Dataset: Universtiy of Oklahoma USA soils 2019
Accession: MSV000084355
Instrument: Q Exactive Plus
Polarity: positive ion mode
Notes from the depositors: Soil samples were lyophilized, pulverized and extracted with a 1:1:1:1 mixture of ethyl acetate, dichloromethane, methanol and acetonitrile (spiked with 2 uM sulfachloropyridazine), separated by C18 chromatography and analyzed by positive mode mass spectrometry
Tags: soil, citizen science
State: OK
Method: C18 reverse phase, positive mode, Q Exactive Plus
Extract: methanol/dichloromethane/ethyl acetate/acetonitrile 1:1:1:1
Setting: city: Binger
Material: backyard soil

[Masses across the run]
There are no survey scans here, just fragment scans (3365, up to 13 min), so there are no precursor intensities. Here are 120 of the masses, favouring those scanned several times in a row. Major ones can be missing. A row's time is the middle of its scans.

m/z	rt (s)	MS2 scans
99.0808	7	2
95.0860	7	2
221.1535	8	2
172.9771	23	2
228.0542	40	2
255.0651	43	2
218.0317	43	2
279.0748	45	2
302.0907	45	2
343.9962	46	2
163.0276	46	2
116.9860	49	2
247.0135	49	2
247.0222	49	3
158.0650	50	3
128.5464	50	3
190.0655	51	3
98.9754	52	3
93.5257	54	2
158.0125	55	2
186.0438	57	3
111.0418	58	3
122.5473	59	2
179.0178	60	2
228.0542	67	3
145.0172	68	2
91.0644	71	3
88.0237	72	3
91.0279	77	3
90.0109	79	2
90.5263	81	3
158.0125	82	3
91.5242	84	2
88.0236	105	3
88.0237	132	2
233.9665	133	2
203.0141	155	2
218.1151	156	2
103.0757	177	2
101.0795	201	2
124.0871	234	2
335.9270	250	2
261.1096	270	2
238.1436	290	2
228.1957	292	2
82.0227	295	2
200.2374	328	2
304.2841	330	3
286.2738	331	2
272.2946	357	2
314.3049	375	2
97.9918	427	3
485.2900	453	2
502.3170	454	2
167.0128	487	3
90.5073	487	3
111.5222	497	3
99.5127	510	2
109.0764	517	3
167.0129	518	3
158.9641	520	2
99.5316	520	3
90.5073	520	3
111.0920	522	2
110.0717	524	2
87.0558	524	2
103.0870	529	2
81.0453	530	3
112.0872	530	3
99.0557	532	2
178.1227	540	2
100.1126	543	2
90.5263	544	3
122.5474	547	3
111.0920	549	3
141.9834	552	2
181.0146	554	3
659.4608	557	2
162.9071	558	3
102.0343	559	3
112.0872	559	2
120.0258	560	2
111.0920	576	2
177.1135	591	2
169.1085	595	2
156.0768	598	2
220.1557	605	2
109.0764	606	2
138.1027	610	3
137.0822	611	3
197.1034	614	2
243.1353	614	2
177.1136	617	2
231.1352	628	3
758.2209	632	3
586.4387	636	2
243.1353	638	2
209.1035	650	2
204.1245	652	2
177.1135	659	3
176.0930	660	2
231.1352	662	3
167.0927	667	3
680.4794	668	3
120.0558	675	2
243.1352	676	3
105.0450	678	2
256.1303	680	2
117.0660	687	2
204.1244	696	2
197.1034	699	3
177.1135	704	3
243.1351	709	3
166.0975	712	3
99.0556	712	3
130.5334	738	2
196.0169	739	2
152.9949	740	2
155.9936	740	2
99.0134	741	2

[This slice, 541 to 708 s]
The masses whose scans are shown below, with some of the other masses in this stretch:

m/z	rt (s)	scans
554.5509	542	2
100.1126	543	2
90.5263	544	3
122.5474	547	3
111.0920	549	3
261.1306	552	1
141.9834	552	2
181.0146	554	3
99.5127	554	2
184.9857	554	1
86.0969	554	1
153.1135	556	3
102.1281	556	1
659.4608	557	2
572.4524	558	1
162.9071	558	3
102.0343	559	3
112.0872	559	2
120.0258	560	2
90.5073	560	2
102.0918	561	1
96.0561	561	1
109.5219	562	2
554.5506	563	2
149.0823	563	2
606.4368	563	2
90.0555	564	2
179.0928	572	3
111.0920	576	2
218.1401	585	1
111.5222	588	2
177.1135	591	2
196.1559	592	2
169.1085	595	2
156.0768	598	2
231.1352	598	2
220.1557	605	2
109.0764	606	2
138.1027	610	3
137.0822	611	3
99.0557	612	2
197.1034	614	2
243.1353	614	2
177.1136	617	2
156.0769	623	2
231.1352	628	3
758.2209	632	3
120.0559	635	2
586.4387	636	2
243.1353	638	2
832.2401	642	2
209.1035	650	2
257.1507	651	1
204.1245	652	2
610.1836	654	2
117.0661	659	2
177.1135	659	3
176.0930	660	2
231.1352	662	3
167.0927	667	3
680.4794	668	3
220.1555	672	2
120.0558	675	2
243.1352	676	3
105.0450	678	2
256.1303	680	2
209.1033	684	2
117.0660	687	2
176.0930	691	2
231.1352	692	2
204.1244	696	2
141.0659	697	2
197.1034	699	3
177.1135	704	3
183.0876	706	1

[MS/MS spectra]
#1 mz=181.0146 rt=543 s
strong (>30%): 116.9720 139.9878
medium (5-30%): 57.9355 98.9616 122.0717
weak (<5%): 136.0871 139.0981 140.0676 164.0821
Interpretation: Likely inorganic or metal-containing ion.

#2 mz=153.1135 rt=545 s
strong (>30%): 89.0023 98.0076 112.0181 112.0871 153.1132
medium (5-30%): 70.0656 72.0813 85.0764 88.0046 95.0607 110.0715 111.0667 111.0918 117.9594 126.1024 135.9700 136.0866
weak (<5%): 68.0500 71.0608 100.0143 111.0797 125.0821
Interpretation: Tentative composition C7H13N4+.

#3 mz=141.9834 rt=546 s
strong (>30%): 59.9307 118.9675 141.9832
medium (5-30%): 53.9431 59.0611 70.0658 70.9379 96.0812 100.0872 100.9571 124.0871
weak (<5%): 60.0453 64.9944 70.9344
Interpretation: Likely inorganic or metal-containing ion. A better scan would help confirm this.

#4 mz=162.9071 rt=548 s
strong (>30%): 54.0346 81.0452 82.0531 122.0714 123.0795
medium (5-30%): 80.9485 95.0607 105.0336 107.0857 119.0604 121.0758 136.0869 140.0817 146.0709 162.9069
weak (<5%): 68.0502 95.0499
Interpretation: No confident formula. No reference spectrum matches.

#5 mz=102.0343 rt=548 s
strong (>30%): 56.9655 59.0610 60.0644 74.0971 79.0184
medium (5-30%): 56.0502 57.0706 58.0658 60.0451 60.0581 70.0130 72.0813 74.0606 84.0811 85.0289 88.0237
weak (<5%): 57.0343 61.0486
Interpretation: No confident formula. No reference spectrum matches.

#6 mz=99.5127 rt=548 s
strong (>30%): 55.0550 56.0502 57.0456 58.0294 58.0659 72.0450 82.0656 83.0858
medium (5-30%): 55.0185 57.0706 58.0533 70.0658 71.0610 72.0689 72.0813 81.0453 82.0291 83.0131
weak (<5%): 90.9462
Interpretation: No confident formula. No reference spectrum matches.

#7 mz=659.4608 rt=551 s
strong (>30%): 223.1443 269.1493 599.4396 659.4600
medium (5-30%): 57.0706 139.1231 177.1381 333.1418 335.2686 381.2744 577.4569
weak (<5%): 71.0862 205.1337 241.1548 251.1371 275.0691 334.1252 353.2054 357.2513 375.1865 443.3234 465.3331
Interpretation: Tentative composition C36H64N2NaO7+.
Peak formulas, by exact mass:
659.4600: precursor
599.4396: C34H60N2NaO5+ loss of C2H4O2
357.2513: C20H34N2NaO2+
353.2054: C16H30N2NaO5+
334.1252: C15H21NNaO6+
333.1418: C15H22N2NaO5+
269.1493: C13H21N2O4+
251.1371: C11H20N2NaO3+
241.1548: C12H21N2O3+
223.1443: C12H19N2O2+
205.1337: C12H17N2O+
177.1381: C11H17N2+
139.1231: C8H15N2+
71.0862: C5H11+
57.0706: C4H9+

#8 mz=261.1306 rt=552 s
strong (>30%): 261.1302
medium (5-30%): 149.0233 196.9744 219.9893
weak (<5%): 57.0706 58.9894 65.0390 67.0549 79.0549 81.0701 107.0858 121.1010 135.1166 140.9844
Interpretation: By mass alone: 135.1166 C10H15+, 121.1010 C9H13+, 107.0858 C8H11+, 81.0701 C6H9+, 79.0549 C6H7+, 67.0549 C5H7+, 65.0390 C5H5+, 57.0706 C4H9+. No confident formula. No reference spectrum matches.

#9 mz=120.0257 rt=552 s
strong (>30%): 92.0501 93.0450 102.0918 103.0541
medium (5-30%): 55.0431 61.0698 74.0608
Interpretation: No confident formula. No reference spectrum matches.

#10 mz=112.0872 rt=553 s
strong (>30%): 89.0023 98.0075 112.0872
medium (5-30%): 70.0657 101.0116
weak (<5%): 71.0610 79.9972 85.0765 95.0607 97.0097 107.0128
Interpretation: Ion C5H10N3+, likely [M+H]+ of C5H9N3; structure open. Much of the strong signal is not assigned to this ion.

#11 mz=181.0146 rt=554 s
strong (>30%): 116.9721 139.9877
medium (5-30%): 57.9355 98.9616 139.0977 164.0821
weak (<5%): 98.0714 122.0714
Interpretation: Likely inorganic or metal-containing ion.

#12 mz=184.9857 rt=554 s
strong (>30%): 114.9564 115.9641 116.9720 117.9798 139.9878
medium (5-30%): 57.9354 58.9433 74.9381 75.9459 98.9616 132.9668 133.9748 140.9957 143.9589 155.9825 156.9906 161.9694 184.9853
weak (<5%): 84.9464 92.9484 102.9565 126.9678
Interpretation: Likely inorganic or metal-containing ion.

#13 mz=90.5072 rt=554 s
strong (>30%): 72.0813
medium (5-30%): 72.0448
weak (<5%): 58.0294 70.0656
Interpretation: No confident formula. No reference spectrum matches.

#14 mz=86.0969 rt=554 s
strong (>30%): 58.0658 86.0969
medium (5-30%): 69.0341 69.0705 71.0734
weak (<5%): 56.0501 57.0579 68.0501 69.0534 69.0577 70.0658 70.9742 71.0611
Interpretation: Ion C5H12N+, likely [M+H]+ of C5H11N; structure open.
Peak formulas, by exact mass:
86.0969: precursor
70.0658: C4H8N+ loss of CH4
69.0705: C5H9+ loss of NH3
58.0658: C3H8N+ loss of C2H4
56.0501: C3H6N+ loss of C2H6

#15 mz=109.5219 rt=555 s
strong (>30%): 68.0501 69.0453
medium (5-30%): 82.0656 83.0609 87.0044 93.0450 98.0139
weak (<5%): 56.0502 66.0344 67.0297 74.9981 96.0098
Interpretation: No confident formula. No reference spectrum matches.

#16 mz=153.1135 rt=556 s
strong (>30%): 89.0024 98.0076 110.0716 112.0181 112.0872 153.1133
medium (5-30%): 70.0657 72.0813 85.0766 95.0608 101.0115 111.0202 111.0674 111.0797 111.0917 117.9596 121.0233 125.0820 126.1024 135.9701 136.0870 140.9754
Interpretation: The ion is C7H13N4+.

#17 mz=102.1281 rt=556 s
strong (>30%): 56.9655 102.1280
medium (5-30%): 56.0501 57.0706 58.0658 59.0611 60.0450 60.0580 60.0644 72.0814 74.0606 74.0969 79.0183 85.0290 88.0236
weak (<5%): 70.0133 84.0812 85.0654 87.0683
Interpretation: Tentative composition C6H16N+.

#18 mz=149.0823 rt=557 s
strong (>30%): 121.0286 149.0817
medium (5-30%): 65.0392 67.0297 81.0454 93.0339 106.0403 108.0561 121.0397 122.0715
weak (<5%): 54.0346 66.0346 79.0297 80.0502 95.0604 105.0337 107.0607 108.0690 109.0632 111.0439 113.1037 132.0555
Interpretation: The ion is C7H9N4+.
Peak formulas, by exact mass:
149.0817: precursor
132.0555: C7H6N3+ loss of NH3
122.0715: C6H8N3+ loss of HCN
108.0561: C5H6N3+ loss of C2H3N
107.0607: C6H7N2+ loss of CH2N2
106.0403: C5H4N3+ loss of C2H5N
95.0604: C5H7N2+ loss of C2H2N2
81.0454: C4H5N2+ loss of C3H4N2
80.0502: C5H6N+ loss of C2H3N3
79.0297: C4H3N2+ loss of C3H6N2
67.0297: C3H3N2+ loss of C4H6N2
66.0346: C4H4N+ loss of C3H5N3
65.0392: C5H5+ loss of C2H4N4

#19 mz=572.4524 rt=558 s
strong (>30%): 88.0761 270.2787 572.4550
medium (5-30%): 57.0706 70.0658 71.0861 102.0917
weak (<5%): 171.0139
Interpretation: Tentative formulas, best first: C32H62NO7+ 0.89. Assuming C32H62NO7+: peaks explained: 270.2787 C17H36NO+, 102.0917 C5H12NO+, 88.0761 C4H10NO+, 71.0861 C5H11+, 70.0658 C4H8N+, 57.0706 C4H9+. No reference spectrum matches.

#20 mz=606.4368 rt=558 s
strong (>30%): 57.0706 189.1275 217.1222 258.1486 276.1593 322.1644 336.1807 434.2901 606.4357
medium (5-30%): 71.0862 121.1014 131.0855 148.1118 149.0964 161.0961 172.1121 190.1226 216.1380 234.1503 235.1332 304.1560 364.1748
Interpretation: Tentative formulas, best first: C35H60NO7+ 0.83. Assuming C35H60NO7+: assigned ions: 434.2901 C25H40NO5+, 364.1748 C19H26NO6+, 336.1807 C18H26NO5+, 322.1644 C17H24NO5+, 304.1560 C17H22NO4+, 276.1593 C16H22NO3+, 258.1486 C16H20NO2+, 235.1332 C14H19O3+, 234.1503 C14H20NO2+, 217.1222 C14H17O2+, 216.1380 C14H18NO+, 190.1226 C12H16NO+, 189.1275 C13H17O+, 172.1121 C12H14N+, 161.0961 C11H13O+, 149.0964 C10H13O+, 131.0855 C10H11+, 121.1014 C9H13+, 71.0862 C5H11+, 57.0706 C4H9+. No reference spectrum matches.

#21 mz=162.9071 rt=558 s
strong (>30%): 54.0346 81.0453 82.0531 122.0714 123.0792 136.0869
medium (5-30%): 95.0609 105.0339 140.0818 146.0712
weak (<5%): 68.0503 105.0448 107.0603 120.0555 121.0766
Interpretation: No confident formula. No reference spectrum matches.

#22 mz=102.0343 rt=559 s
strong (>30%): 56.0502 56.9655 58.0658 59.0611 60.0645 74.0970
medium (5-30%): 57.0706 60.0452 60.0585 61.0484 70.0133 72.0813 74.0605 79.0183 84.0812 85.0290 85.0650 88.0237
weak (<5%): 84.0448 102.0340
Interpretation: No confident formula. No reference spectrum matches.

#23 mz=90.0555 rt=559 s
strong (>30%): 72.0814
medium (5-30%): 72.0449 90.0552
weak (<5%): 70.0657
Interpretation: The ion is C3H8NO2+. Much of the strong signal is not assigned to this ion.

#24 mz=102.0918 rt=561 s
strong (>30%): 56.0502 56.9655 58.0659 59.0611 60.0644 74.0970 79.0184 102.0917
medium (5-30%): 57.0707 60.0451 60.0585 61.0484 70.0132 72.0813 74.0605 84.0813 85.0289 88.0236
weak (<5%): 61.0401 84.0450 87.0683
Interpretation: The ion is C5H12NO+.

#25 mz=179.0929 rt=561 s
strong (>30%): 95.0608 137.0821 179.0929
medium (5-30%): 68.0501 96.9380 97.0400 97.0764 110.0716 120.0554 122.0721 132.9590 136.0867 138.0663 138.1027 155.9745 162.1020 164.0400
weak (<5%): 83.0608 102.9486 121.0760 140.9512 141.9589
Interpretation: The ion is C8H11N4O+. A better scan would help confirm this.
Peak formulas, by exact mass:
179.0929: precursor
138.0663: C6H8N3O+ loss of C2H3N
137.0821: C6H9N4+ loss of C2H2O
136.0867: C7H10N3+ loss of HNCO
122.0721: C6H8N3+ loss of C2H3NO
121.0760: C7H9N2+ loss of CH2N2O
120.0554: C6H6N3+ loss of C2H5NO
110.0716: C5H8N3+ loss of C3H3NO
97.0764: C5H9N2+ loss of C3H2N2O
97.0400: C4H5N2O+ loss of C4H6N2
95.0608: C5H7N2+ loss of C3H4N2O
83.0608: C4H7N2+ loss of C4H4N2O
68.0501: C4H6N+ loss of C4H5N3O

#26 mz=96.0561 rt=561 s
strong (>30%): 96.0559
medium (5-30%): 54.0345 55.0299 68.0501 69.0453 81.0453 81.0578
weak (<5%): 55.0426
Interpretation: Tentative composition C4H6N3+.
Candidates for C4H5N3 [M+H]+, with the chance of each:
0.14 2-aminopyrimidine, Nc1ncccn1
0.86 none of these
Peak formulas, by exact mass:
96.0559: precursor
69.0453: C3H5N2+ loss of HCN
55.0299: C2H3N2+ loss of C2H3N
54.0345: C3H4N+ loss of CH2N2

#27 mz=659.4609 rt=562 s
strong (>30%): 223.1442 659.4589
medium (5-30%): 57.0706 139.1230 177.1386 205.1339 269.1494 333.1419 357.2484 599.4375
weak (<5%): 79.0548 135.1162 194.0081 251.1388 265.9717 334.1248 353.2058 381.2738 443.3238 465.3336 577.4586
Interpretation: Tentative composition C36H64N2NaO7+.
Peak formulas, by exact mass:
659.4589: precursor
443.3238: C25H44N2NaO3+
353.2058: C16H30N2NaO5+
333.1419: C15H22N2NaO5+
269.1494: C13H21N2O4+
251.1388: C13H19N2O3+
223.1442: C12H19N2O2+
205.1339: C12H17N2O+
177.1386: C11H17N2+
139.1230: C8H15N2+
135.1162: C10H15+
79.0548: C6H7+
57.0706: C4H9+

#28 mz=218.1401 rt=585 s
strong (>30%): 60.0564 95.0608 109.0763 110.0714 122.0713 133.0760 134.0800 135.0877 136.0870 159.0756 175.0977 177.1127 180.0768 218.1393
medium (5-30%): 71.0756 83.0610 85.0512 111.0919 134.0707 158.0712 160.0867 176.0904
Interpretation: The ion is C11H16N5+. A better scan would help confirm this.
Peak formulas, by exact mass:
218.1393: precursor
175.0977: C9H11N4+ loss of C2H5N
160.0867: C9H10N3+ loss of C2H6N2
158.0712: C9H8N3+ loss of C2H8N2
136.0870: C7H10N3+ loss of C4H6N2
134.0707: C7H8N3+ loss of C4H8N2
133.0760: C8H9N2+ loss of C3H7N3
122.0713: C6H8N3+ loss of C5H8N2
111.0919: C6H11N2+ loss of C5H5N3
110.0714: C5H8N3+ loss of C6H8N2
109.0763: C6H9N2+ loss of C5H7N3
95.0608: C5H7N2+ loss of C6H9N3
83.0610: C4H7N2+ loss of C7H9N3

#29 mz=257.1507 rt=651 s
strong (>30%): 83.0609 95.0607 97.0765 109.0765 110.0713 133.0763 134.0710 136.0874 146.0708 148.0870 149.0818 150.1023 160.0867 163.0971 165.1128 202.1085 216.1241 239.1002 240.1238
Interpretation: Tentative composition C13H17N6+.
Peak formulas, by exact mass:
240.1238: C13H14N5+ loss of NH3
216.1241: C11H14N5+ loss of C2H3N
202.1085: C10H12N5+ loss of C3H5N
160.0867: C9H10N3+ loss of C4H7N3
150.1023: C8H12N3+ loss of C5H5N3
149.0818: C7H9N4+ loss of C6H8N2
148.0870: C8H10N3+ loss of C5H7N3
146.0708: C8H8N3+ loss of C5H9N3
136.0874: C7H10N3+ loss of C6H7N3
134.0710: C7H8N3+ loss of C6H9N3
133.0763: C8H9N2+ loss of C5H8N4
110.0713: C5H8N3+ loss of C8H9N3
109.0765: C6H9N2+ loss of C7H8N4
97.0765: C5H9N2+ loss of C8H8N4
95.0607: C5H7N2+ loss of C8H10N4
83.0609: C4H7N2+ loss of C9H10N4

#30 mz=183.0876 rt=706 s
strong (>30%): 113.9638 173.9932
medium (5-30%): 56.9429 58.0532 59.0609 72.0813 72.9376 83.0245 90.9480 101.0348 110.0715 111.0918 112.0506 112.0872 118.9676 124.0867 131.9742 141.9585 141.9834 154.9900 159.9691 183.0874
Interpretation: Tentative composition C7H11N4O2+. This ion alone may not settle the call. Much of the strong signal is not assigned to this ion.

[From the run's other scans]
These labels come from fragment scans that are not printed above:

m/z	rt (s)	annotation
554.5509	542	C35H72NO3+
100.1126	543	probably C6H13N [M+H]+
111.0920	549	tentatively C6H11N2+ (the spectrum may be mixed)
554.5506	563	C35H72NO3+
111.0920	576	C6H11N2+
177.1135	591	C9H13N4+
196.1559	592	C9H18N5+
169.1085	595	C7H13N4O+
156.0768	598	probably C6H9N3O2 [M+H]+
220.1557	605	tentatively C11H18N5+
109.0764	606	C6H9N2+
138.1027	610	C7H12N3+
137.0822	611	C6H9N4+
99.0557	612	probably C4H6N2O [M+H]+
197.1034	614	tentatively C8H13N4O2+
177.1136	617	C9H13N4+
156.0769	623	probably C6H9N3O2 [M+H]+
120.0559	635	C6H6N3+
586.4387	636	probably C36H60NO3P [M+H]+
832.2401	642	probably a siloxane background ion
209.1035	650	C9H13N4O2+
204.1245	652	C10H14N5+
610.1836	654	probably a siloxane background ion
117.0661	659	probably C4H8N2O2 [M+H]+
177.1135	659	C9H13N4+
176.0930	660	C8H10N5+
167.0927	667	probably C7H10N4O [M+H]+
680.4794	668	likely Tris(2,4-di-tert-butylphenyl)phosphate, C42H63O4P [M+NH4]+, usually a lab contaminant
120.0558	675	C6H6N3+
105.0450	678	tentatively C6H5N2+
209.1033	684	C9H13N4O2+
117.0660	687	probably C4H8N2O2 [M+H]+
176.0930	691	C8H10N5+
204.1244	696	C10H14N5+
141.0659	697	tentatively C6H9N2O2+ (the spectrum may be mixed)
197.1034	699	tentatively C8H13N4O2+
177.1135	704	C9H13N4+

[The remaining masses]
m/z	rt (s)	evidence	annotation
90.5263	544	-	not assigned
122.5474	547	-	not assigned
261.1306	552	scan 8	not assigned
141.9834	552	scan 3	probably an inorganic or metal-containing ion
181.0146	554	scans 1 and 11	probably an inorganic or metal-containing ion
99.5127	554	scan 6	not assigned
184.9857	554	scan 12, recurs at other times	probably an inorganic or metal-containing ion (perhaps background, or a peak's tail)
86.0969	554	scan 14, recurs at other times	probably C5H11N [M+H]+ (perhaps background, or a peak's tail)
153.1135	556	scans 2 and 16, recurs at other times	tentatively C7H13N4+ (perhaps background, or a peak's tail)
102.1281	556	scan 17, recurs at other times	tentatively C6H16N+ (perhaps background, or a peak's tail)
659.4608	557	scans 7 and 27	tentatively C36H64N2NaO7+
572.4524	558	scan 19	not assigned
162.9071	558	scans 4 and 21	not assigned
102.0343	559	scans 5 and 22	not assigned
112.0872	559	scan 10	probably C5H9N3 [M+H]+ (the spectrum may be mixed)
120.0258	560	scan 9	not assigned
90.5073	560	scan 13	not assigned
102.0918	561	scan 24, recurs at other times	probably C5H12NO+ (perhaps background, or a peak's tail)
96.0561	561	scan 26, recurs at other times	tentatively C4H6N3+ (perhaps background, or a peak's tail)
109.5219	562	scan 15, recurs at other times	not assigned (perhaps background, or a peak's tail)
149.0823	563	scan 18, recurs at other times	C7H9N4+ (perhaps background, or a peak's tail)
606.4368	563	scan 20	not assigned
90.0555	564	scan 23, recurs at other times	probably C3H8NO2+ (the spectrum may be mixed) (perhaps background, or a peak's tail)
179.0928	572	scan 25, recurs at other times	probably C8H11N4O+ (perhaps background, or a peak's tail)
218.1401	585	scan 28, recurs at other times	probably C11H16N5+ (perhaps background, or a peak's tail)
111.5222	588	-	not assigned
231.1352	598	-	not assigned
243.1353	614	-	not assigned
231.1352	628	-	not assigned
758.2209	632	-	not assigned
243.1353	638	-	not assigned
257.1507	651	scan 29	tentatively C13H17N6+
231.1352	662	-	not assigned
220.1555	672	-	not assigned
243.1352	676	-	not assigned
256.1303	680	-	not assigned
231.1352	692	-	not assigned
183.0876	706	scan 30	tentatively C7H11N4O2+ (the spectrum may be mixed)